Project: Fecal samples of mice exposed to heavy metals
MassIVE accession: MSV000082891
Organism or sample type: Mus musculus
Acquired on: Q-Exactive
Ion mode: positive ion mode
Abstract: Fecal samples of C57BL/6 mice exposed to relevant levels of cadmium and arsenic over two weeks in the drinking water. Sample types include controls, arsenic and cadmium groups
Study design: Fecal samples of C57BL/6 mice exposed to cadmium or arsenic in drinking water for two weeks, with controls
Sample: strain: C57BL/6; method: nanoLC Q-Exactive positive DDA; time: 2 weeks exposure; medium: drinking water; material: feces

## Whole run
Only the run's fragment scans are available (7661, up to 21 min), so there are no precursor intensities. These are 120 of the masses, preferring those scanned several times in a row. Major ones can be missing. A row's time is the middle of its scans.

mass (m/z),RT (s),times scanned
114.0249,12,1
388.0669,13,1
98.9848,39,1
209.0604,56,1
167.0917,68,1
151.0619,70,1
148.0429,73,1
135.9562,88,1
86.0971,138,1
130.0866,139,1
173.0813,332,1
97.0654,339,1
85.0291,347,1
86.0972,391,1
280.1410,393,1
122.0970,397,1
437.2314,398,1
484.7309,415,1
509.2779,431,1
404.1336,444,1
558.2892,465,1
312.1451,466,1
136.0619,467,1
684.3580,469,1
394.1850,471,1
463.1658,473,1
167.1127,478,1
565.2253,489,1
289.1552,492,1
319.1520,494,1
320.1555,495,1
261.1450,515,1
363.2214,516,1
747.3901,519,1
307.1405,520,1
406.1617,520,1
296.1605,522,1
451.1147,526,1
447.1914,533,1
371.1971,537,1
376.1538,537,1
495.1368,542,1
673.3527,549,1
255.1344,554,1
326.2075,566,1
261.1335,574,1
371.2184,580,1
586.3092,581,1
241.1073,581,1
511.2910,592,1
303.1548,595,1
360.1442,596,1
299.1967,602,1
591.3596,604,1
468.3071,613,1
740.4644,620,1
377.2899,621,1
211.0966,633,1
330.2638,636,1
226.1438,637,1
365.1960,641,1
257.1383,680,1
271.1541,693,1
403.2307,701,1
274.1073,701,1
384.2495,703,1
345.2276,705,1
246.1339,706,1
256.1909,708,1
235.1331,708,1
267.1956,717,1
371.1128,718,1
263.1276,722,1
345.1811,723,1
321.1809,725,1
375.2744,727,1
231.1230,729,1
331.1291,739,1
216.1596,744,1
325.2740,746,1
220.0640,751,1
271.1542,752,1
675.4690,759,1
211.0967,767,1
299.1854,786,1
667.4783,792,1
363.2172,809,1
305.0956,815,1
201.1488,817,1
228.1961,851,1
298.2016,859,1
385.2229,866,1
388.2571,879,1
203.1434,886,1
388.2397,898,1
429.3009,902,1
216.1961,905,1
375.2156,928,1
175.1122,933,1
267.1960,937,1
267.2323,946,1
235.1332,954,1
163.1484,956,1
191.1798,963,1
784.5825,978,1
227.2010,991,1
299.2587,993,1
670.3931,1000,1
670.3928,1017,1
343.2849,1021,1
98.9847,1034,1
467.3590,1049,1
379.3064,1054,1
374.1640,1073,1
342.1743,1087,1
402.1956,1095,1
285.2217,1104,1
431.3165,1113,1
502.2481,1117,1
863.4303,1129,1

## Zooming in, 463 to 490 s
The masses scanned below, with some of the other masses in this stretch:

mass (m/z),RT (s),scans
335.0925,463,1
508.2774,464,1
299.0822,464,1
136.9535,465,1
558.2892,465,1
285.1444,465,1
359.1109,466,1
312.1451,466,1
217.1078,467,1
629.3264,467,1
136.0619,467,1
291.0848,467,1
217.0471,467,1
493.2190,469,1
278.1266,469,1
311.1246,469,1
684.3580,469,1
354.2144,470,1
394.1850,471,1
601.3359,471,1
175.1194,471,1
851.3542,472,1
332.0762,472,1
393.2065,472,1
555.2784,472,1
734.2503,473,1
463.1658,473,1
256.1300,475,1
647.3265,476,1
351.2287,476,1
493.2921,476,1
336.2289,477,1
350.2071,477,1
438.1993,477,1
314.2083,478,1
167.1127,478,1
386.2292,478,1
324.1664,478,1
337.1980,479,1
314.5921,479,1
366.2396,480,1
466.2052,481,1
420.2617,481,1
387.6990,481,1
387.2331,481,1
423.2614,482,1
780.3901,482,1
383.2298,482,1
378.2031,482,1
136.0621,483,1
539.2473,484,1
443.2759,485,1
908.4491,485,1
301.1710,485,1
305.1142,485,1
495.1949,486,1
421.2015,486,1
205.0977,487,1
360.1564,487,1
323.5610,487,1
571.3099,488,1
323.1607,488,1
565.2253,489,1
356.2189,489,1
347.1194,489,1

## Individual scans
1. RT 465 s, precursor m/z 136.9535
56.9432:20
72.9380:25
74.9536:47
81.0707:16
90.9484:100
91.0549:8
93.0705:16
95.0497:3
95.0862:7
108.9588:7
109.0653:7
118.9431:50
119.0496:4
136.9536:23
Reads as inorganic or metal-containing ion.

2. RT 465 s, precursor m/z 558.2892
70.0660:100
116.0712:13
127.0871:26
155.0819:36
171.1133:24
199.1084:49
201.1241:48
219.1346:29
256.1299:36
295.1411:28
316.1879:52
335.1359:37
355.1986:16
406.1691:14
Likely formula C23H39N7O9 ([M+H]+, ion C23H40N7O9+). This scan alone may not settle the call.
Assigned peaks: m/z 406.1691 C13H24N7O8+ loss of C10H16O; m/z 256.1299 C11H18N3O4+; m/z 219.1346 C9H19N2O4+; m/z 201.1241 C9H17N2O3+; m/z 199.1084 C9H15N2O3+; m/z 171.1133 C8H15N2O2+; m/z 155.0819 C7H11N2O2+; m/z 127.0871 C6H11N2O+; m/z 116.0712 C5H10NO2+; m/z 70.0660 C4H8N+

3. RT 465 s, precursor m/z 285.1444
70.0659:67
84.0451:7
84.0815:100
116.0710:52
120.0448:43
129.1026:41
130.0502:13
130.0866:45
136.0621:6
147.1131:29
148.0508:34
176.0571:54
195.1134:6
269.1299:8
Tentative composition C13H21N2O5+. This ion alone may not settle the call.
Assigned peaks: m/z 195.1134 C10H15N2O2+ loss of C3H6O3; m/z 176.0571 C6H10NO5+ loss of C7H11N; m/z 147.1131 C6H15N2O2+ loss of C7H6O3; m/z 130.0866 C6H12NO2+ loss of C7H9NO3; m/z 130.0502 C5H8NO3+ loss of C8H13NO2; m/z 129.1026 C6H13N2O+ loss of C7H8O4; m/z 120.0448 C7H6NO+ loss of C6H15NO4; m/z 116.0710 C5H10NO2+ loss of C8H11NO3; m/z 84.0815 C5H10N+; m/z 84.0451 C4H6NO+; m/z 70.0659 C4H8N+

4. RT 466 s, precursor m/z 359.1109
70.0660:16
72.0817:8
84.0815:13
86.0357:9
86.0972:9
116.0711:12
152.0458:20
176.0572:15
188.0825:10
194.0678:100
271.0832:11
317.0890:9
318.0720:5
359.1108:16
Formula candidates: C15H15N6O5+, score 0.48. Fragments with one fitting formula: 152.0458 C6H6N3O2+, 116.0711 C5H10NO2+, 86.0972 C5H12N+, 84.0815 C5H10N+, 72.0817 C4H10N+, 70.0660 C4H8N+.

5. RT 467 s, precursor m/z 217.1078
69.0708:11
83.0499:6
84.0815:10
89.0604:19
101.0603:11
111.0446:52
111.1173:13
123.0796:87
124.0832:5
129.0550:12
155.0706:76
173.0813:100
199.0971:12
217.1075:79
Losses from the precursor: H2O to 199.0971. Fragments with one fitting formula: 111.1173 C8H15+, 111.0446 C6H7O2+, 101.0603 C5H9O2+, 89.0604 C4H9O2+, 84.0815 C5H10N+, 83.0499 C5H7O+, 69.0708 C5H9+.

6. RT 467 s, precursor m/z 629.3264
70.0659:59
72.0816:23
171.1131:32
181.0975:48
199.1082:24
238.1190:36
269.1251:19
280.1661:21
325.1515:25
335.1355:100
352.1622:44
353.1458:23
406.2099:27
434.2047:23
Fragments with one fitting formula: 72.0816 C4H10N+, 70.0659 C4H8N+.

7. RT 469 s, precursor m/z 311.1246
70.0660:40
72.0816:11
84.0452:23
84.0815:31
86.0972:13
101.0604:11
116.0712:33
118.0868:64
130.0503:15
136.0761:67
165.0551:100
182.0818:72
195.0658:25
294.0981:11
[M+H]+ of C14H18N2O6. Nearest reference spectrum Glutamyltyrosine, NC(CCC(O)=NC(Cc1ccc(O)cc1)C(=O)O)C(=O)O; the fit is partial, so an isomer is as likely.
Assigned peaks: m/z 294.0981 C14H16NO6+ loss of NH3; m/z 182.0818 C9H12NO3+ loss of C5H7NO3; m/z 165.0551 C9H9O3+ loss of C5H10N2O3; m/z 136.0761 C8H10NO+ loss of C6H9NO5; m/z 130.0503 C5H8NO3+ loss of C9H11NO3; m/z 84.0452 C4H6NO+

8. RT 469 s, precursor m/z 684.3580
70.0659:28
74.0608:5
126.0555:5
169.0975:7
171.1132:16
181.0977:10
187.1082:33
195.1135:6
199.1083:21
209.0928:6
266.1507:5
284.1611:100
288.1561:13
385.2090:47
Fragments with one fitting formula: 126.0555 C6H8NO2+, 74.0608 C3H8NO+, 70.0659 C4H8N+.

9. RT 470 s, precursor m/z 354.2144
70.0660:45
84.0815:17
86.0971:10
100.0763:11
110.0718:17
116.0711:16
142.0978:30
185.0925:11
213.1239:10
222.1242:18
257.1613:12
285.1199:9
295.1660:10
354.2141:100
Likely formula C16H27N5O4 ([M+H]+, ion C16H28N5O4+).
Assigned peaks: m/z 354.2141 C16H28N5O4+ precursor; m/z 295.1660 C15H23N2O4+ loss of CH5N3; m/z 257.1613 C11H21N4O3+ loss of C5H7NO; m/z 222.1242 C11H16N3O2+ loss of C5H12N2O2; m/z 213.1239 C10H17N2O3+ loss of C6H11N3O; m/z 185.0925 C8H13N2O3+ loss of C8H15N3O; m/z 142.0978 C6H12N3O+; m/z 116.0711 C5H10NO2+; m/z 110.0718 C5H8N3+; m/z 100.0763 C5H10NO+; m/z 86.0971 C5H12N+; m/z 84.0815 C5H10N+; m/z 70.0660 C4H8N+

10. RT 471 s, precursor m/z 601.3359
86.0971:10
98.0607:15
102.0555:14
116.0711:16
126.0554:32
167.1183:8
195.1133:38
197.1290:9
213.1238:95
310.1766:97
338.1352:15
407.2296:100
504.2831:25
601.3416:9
Likely O=C(O)C1CCCN1C(=O)C1CCCN1C(=O)C1CCCN1C(=O)C1CCCN1C(=O)C1CCCN1C(=O)C1CCCN1 or a close isomer (C30H44N6O7, [M+H]+).
Assigned peaks: m/z 601.3416 C30H45N6O7+ precursor; m/z 504.2831 C25H38N5O6+ loss of C5H7NO; m/z 407.2296 C20H31N4O5+ loss of C10H14N2O2; m/z 338.1352 C15H20N3O6+; m/z 310.1766 C15H24N3O4+; m/z 213.1238 C10H17N2O3+; m/z 197.1290 C10H17N2O2+; m/z 195.1133 C10H15N2O2+; m/z 167.1183 C9H15N2O+; m/z 126.0554 C6H8NO2+; m/z 116.0711 C5H10NO2+; m/z 102.0555 C4H8NO2+; m/z 98.0607 C5H8NO+; m/z 86.0971 C5H12N+

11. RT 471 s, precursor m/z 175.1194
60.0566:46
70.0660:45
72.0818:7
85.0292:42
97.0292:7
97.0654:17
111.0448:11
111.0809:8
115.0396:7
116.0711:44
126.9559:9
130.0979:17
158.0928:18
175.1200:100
Likely Arginine, NC(N)=NCCCC(N)C(=O)O (C6H14N4O2, [M+H]+).
Assigned peaks: m/z 175.1200 C6H15N4O2+ precursor; m/z 158.0928 C6H12N3O2+ loss of NH3; m/z 130.0979 C5H12N3O+ loss of CH3NO; m/z 116.0711 C5H10NO2+ (*CCCC(N)C(=O)O); m/z 85.0292 C4H5O2+ loss of C2H10N4; m/z 72.0818 C4H10N+ loss of C2H5N3O2; m/z 70.0660 C4H8N+ loss of C2H7N3O2
Candidates for C6H14N4O2 [M+H]+, with the chance of each: Arginine, NC(N)=NCCCC(N)C(=O)O (0.78); not listed (0.22)

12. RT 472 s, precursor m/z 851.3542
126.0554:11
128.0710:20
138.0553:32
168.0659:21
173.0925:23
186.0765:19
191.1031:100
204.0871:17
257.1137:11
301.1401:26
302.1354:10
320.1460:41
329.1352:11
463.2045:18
Likely formula C34H54N6O19 ([M+H]+, ion C34H55N6O19+). Class: Carboxylic acids and derivatives.
Assigned peaks: m/z 302.1354 C12H20N3O6+; m/z 301.1401 C13H21N2O6+; m/z 257.1137 C11H17N2O5+; m/z 204.0871 C8H14NO5+; m/z 191.1031 C7H15N2O4+; m/z 186.0765 C8H12NO4+; m/z 173.0925 C7H13N2O3+; m/z 168.0659 C8H10NO3+; m/z 138.0553 C7H8NO2+; m/z 128.0710 C6H10NO2+; m/z 126.0554 C6H8NO2+
Candidates for C34H54N6O19 [M+H]+, with the chance of each: (NAG)(anNAM)-Aem, CC(=O)NC1C(OC2C3COC(O3)C(NC(C)=O)C2OC(C)C(=O)NC(C)C(=O)NC(CCC(=O)NC(CCCC(N)C(=O)O)C(=O)O)C(=O)O)OC(CO)C(O)C1O (0.06); CC(=O)NC1C(OC2C3COC(O3)C(NC(C)=O)C2OC(C)C(=O)NC(C)C(=O)NC(CCC(=O)O)C(=O)NC(CCCC(N)C(=O)O)C(=O)O)OC(CO)C(O)C1O (0.05); not listed (0.89)

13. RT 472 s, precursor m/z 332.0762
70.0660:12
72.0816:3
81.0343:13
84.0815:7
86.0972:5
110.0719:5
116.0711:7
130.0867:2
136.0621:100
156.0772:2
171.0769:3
Likely Deoxyadenosine monophosphate, Nc1ncnc2c1ncn2C1CC(O)C(COP(=O)(O)O)O1 (C10H14N5O6P, [M+H]+).
Assigned peaks: m/z 136.0621 C5H6N5+ protonated adenine; m/z 116.0711 C5H10NO2+; m/z 110.0719 C5H8N3+; m/z 86.0972 C5H12N+; m/z 84.0815 C5H10N+; m/z 81.0343 C5H5O+; m/z 70.0660 C4H8N+
Candidates for C10H14N5O6P [M+H]+, with the chance of each: Deoxyadenosine monophosphate, Nc1ncnc2c1ncn2C1CC(O)C(COP(=O)(O)O)O1 (0.85); not listed (0.15)

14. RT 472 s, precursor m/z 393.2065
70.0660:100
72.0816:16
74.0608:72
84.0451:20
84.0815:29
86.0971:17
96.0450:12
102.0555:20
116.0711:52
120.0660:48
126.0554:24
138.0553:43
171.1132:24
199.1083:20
Formula candidates: C17H33N2O6S+, score 0.14. Fragments with one fitting formula: 120.0660 C4H10NO3+, 116.0711 C5H10NO2+, 102.0555 C4H8NO2+, 96.0450 C5H6NO+, 86.0971 C5H12N+, 84.0815 C5H10N+, 84.0451 C4H6NO+, 74.0608 C3H8NO+, 72.0816 C4H10N+, 70.0660 C4H8N+.

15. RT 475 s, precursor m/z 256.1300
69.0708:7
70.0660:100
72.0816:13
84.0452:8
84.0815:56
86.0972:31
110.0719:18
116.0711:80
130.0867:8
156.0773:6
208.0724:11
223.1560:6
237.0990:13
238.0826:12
Tentative composition C11H18N3O4+. Possibly formed in the source.
Assigned peaks: m/z 208.0724 C9H10N3O3+; m/z 156.0773 C6H10N3O2+ loss of C5H8O2; m/z 130.0867 C6H12NO2+ loss of C5H6N2O2; m/z 116.0711 C5H10NO2+ loss of C6H8N2O2; m/z 110.0719 C5H8N3+ loss of C6H10O4; m/z 86.0972 C5H12N+ loss of C6H6N2O4; m/z 84.0815 C5H10N+ loss of C6H8N2O4; m/z 84.0452 C4H6NO+ loss of C7H12N2O3; m/z 72.0816 C4H10N+ loss of C7H8N2O4; m/z 70.0660 C4H8N+ loss of C7H10N2O4; m/z 69.0708 C5H9+ loss of C6H9N3O4

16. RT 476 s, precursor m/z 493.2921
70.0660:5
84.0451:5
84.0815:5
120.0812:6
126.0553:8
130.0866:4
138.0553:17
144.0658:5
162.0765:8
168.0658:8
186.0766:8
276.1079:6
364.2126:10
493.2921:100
Formula candidates: C26H41N2O7+, score 0.73. If right, neutral C26H40N2O7, [M+H]+. Assuming C26H41N2O7+: peaks explained: 364.2126 C20H30NO5+, 276.1079 C11H18NO7+, 186.0766 C8H12NO4+, 168.0658 C8H10NO3+, 162.0765 C6H12NO4+, 144.0658 C6H10NO3+, 138.0553 C7H8NO2+, 130.0866 C6H12NO2+, 126.0553 C6H8NO2+, 120.0812 C8H10N+, 84.0815 C5H10N+, 84.0451 C4H6NO+, 70.0660 C4H8N+.

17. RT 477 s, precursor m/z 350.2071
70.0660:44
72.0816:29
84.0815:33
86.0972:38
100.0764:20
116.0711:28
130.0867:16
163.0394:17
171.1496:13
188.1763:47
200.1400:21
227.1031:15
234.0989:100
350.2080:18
Likely formula C18H27N3O4 ([M+H]+, ion C18H28N3O4+).
Assigned peaks: m/z 350.2080 C18H28N3O4+ precursor; m/z 227.1031 C10H15N2O4+ loss of C8H13N; m/z 200.1400 C9H18N3O2+ loss of C9H10O2; m/z 188.1763 C9H22N3O+ loss of C9H6O3; m/z 171.1496 C9H19N2O+ loss of C9H9NO3; m/z 163.0394 C9H7O3+ loss of C9H21N3O; m/z 130.0867 C6H12NO2+; m/z 116.0711 C5H10NO2+; m/z 100.0764 C5H10NO+; m/z 86.0972 C5H12N+; m/z 84.0815 C5H10N+; m/z 72.0816 C4H10N+; m/z 70.0660 C4H8N+
Candidates for C18H27N3O4 [M+H]+, with the chance of each: CC(=O)NCCCNCCCCNC(=O)C=Cc1ccc(O)c(O)c1 (in silico) (0.13); not listed (0.87)

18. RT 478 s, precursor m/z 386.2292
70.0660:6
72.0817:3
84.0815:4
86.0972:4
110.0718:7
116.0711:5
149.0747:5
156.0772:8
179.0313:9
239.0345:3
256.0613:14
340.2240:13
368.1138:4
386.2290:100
Losses from the precursor: CH2O2 to 340.2240. Fragments with one fitting formula: 156.0772 C6H10N3O2+, 116.0711 C5H10NO2+, 110.0718 C5H8N3+, 86.0972 C5H12N+, 84.0815 C5H10N+, 72.0817 C4H10N+, 70.0660 C4H8N+.

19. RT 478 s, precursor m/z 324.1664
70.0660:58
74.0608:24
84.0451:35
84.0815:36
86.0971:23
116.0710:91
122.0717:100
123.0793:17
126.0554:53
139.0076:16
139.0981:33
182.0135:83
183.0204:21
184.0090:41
Fragments with one fitting formula: 139.0981 C6H11N4+, 122.0717 C6H8N3+, 116.0710 C5H10NO2+, 86.0971 C5H12N+, 84.0815 C5H10N+, 84.0451 C4H6NO+, 74.0608 C3H8NO+, 70.0660 C4H8N+.

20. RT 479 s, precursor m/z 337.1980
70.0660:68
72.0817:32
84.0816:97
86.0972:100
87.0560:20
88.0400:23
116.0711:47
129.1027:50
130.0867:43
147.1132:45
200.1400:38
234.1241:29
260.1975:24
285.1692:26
Formula candidates: C15H33N2O2S2+, score 0.53; C15H25N6O3+, score 0.23. If right, neutral C15H32N2O2S2, [M+H]+. Assuming C15H33N2O2S2+: fragment formulas: 147.1132 C6H15N2O2+, 130.0867 C6H12NO2+, 129.1027 C6H13N2O+, 116.0711 C5H10NO2+, 88.0400 C3H6NO2+, 87.0560 C3H7N2O+, 86.0972 C5H12N+, 84.0816 C5H10N+, 72.0817 C4H10N+, 70.0660 C4H8N+.

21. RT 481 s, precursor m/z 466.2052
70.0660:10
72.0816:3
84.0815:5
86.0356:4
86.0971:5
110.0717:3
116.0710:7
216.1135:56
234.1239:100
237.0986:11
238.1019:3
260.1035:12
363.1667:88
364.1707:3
Tentative composition C19H28N7O7+. This ion alone may not settle the call.
Assigned peaks: m/z 260.1035 C13H14N3O3+; m/z 234.1239 C12H16N3O2+; m/z 216.1135 C12H14N3O+; m/z 116.0710 C5H10NO2+; m/z 86.0971 C5H12N+; m/z 84.0815 C5H10N+; m/z 70.0660 C4H8N+

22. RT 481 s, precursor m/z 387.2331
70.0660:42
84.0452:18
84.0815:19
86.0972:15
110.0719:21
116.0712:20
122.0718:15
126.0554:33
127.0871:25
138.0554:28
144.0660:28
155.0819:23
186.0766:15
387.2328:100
Formula candidates: C19H35N2O4S+, score 0.12. Fragments with one fitting formula: 144.0660 C6H10NO3+, 122.0718 C6H8N3+, 116.0712 C5H10NO2+, 86.0972 C5H12N+, 84.0815 C5H10N+, 84.0452 C4H6NO+, 70.0660 C4H8N+.

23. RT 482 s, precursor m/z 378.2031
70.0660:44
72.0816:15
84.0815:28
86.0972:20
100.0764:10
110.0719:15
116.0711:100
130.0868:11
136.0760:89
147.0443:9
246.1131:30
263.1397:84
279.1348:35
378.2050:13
Tentatively Val-Tyr-Pro, CC(C)C(N)C(=O)NC(Cc1ccc(O)cc1)C(=O)N1CCCC1C(=O)O or a related isomer (C19H27N3O5, [M+H]+).
Assigned peaks: m/z 378.2050 C19H28N3O5+ precursor; m/z 279.1348 C14H19N2O4+ loss of C5H9NO; m/z 263.1397 C14H19N2O3+ loss of C5H9NO2; m/z 246.1131 C14H16NO3+ loss of C5H12N2O2; m/z 147.0443 C9H7O2+; m/z 136.0760 C8H10NO+; m/z 130.0868 C6H12NO2+; m/z 116.0711 C5H10NO2+; m/z 110.0719 C5H8N3+; m/z 100.0764 C5H10NO+; m/z 86.0972 C5H12N+; m/z 84.0815 C5H10N+; m/z 72.0816 C4H10N+; m/z 70.0660 C4H8N+
Candidates for C19H27N3O5 [M+H]+, with the chance of each: Val-Tyr-Pro, CC(C)C(N)C(=O)NC(Cc1ccc(O)cc1)C(=O)N1CCCC1C(=O)O (0.08); Tyr-Val-Pro, CC(C)C(NC(=O)C(N)Cc1ccc(O)cc1)C(=O)N1CCCC1C(=O)O (0.07); not listed (0.85)

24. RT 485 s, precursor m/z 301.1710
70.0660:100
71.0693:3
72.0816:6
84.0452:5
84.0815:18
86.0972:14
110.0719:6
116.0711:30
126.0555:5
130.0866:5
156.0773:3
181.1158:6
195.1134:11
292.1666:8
Fragments with one fitting formula: 116.0711 C5H10NO2+, 86.0972 C5H12N+, 84.0815 C5H10N+, 72.0816 C4H10N+, 70.0660 C4H8N+.

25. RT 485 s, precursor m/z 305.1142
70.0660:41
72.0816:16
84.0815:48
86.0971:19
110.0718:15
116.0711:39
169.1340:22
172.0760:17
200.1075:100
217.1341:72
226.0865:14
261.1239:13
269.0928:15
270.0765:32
Tentative composition C15H17N2O5+.
Assigned peaks: m/z 270.0765 C15H12NO4+ loss of H2O + NH3; m/z 269.0928 C15H13N2O3+ loss of 2 H2O; m/z 261.1239 C14H17N2O3+ loss of CO2; m/z 226.0865 C14H12NO2+ loss of CH5NO3; m/z 217.1341 C13H17N2O+ loss of C2O4; m/z 200.1075 C13H14NO+ loss of C2H3NO4; m/z 172.0760 C11H10NO+ loss of C4H7NO4; m/z 116.0711 C5H10NO2+ loss of C10H7NO3; m/z 86.0971 C5H12N+; m/z 84.0815 C5H10N+; m/z 72.0816 C4H10N+; m/z 70.0660 C4H8N+

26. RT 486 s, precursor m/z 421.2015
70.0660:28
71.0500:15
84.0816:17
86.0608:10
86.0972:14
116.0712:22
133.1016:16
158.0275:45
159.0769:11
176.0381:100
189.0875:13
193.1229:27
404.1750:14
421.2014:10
Formula candidates: C19H29N6O3S+, score 0.22. Losses from the precursor: NH3 to 404.1750. Fragments with one fitting formula: 159.0769 C6H11N2O3+, 133.1016 C10H13+, 116.0712 C5H10NO2+, 86.0972 C5H12N+, 86.0608 C4H8NO+, 84.0816 C5H10N+, 71.0500 C4H7O+, 70.0660 C4H8N+.

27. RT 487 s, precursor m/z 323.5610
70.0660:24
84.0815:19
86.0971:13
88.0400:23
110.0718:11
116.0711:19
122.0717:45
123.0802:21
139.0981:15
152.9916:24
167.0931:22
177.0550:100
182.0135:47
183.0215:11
Fragments with one fitting formula: 122.0717 C6H8N3+, 116.0711 C5H10NO2+, 110.0718 C5H8N3+, 88.0400 C3H6NO2+, 86.0971 C5H12N+, 84.0815 C5H10N+, 70.0660 C4H8N+.

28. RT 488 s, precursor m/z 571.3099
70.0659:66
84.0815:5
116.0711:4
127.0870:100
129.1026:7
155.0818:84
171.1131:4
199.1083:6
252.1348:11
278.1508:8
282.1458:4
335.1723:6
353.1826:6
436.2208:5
Likely formula C25H42N6O9 ([M+H]+, ion C25H43N6O9+).
Assigned peaks: m/z 436.2208 C20H30N5O6+ loss of C5H13NO3; m/z 282.1458 C13H20N3O4+; m/z 278.1508 C14H20N3O3+; m/z 252.1348 C12H18N3O3+; m/z 199.1083 C9H15N2O3+; m/z 171.1131 C8H15N2O2+; m/z 155.0818 C7H11N2O2+; m/z 129.1026 C6H13N2O+; m/z 127.0870 C6H11N2O+; m/z 116.0711 C5H10NO2+; m/z 84.0815 C5H10N+; m/z 70.0659 C4H8N+
Candidates for C25H42N6O9 [M+H]+, with the chance of each: CC(C)C(NC(=O)C(NC(=O)C(NC(=O)C1CCCN1C(=O)C1CCCN1C(=O)CN)C(C)O)C(C)O)C(=O)O (in silico) (0.15); not listed (0.85)

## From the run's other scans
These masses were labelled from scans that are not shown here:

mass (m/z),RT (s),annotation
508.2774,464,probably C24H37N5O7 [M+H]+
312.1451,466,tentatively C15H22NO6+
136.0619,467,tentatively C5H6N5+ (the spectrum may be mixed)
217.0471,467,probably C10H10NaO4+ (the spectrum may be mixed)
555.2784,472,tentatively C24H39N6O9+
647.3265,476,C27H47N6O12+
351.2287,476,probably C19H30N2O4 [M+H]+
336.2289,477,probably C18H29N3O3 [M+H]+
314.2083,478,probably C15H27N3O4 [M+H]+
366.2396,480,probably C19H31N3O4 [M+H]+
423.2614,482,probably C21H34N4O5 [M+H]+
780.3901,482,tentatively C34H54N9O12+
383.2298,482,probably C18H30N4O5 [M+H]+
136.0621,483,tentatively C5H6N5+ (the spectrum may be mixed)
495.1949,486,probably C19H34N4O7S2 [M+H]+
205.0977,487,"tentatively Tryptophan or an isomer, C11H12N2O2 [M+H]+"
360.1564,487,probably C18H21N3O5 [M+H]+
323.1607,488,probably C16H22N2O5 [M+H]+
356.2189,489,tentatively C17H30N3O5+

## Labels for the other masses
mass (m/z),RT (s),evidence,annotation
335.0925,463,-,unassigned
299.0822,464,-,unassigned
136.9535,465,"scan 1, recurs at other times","probably an inorganic or metal-containing ion (perhaps background, or a peak's tail)"
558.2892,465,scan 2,probably C23H39N7O9 [M+H]+
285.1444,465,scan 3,tentatively C13H21N2O5+
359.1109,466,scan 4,unassigned
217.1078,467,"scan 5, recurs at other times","unassigned (perhaps background, or a peak's tail)"
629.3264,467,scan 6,unassigned
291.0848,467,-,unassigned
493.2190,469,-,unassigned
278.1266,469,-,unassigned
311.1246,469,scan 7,"tentatively Glutamyltyrosine or an isomer, C14H18N2O6 [M+H]+"
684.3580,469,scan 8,unassigned
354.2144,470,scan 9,probably C16H27N5O4 [M+H]+
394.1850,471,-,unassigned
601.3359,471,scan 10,"likely O=C(O)C1CCCN1C(=O)C1CCCN1C(=O)C1CCCN1C(=O)C1CCCN1C(=O)C1CCCN1C(=O)C1CCCN1 or an isomer, C30H44N6O7 [M+H]+, usually a lab contaminant"
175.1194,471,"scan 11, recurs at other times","likely Arginine, C6H14N4O2 [M+H]+ (perhaps background, or a peak's tail)"
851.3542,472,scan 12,probably C34H54N6O19 [M+H]+
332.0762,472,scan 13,"likely Deoxyadenosine monophosphate, C10H14N5O6P [M+H]+"
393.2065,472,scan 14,unassigned
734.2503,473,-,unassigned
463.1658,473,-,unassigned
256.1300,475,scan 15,tentatively C11H18N3O4+
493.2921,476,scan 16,unassigned
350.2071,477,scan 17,probably C18H27N3O4 [M+H]+
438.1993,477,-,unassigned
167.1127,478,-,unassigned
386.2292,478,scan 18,unassigned
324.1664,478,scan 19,unassigned
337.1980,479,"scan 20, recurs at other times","unassigned (perhaps background, or a peak's tail)"
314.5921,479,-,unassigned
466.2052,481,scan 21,tentatively C19H28N7O7+
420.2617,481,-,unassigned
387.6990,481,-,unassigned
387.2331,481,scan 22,unassigned
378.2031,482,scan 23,"tentatively Val-Tyr-Pro or an isomer, C19H27N3O5 [M+H]+"
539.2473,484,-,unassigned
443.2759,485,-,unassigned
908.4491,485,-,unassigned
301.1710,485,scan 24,unassigned
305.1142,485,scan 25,tentatively C15H17N2O5+
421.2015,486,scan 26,unassigned
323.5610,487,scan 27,unassigned
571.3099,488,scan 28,probably C25H42N6O9 [M+H]+
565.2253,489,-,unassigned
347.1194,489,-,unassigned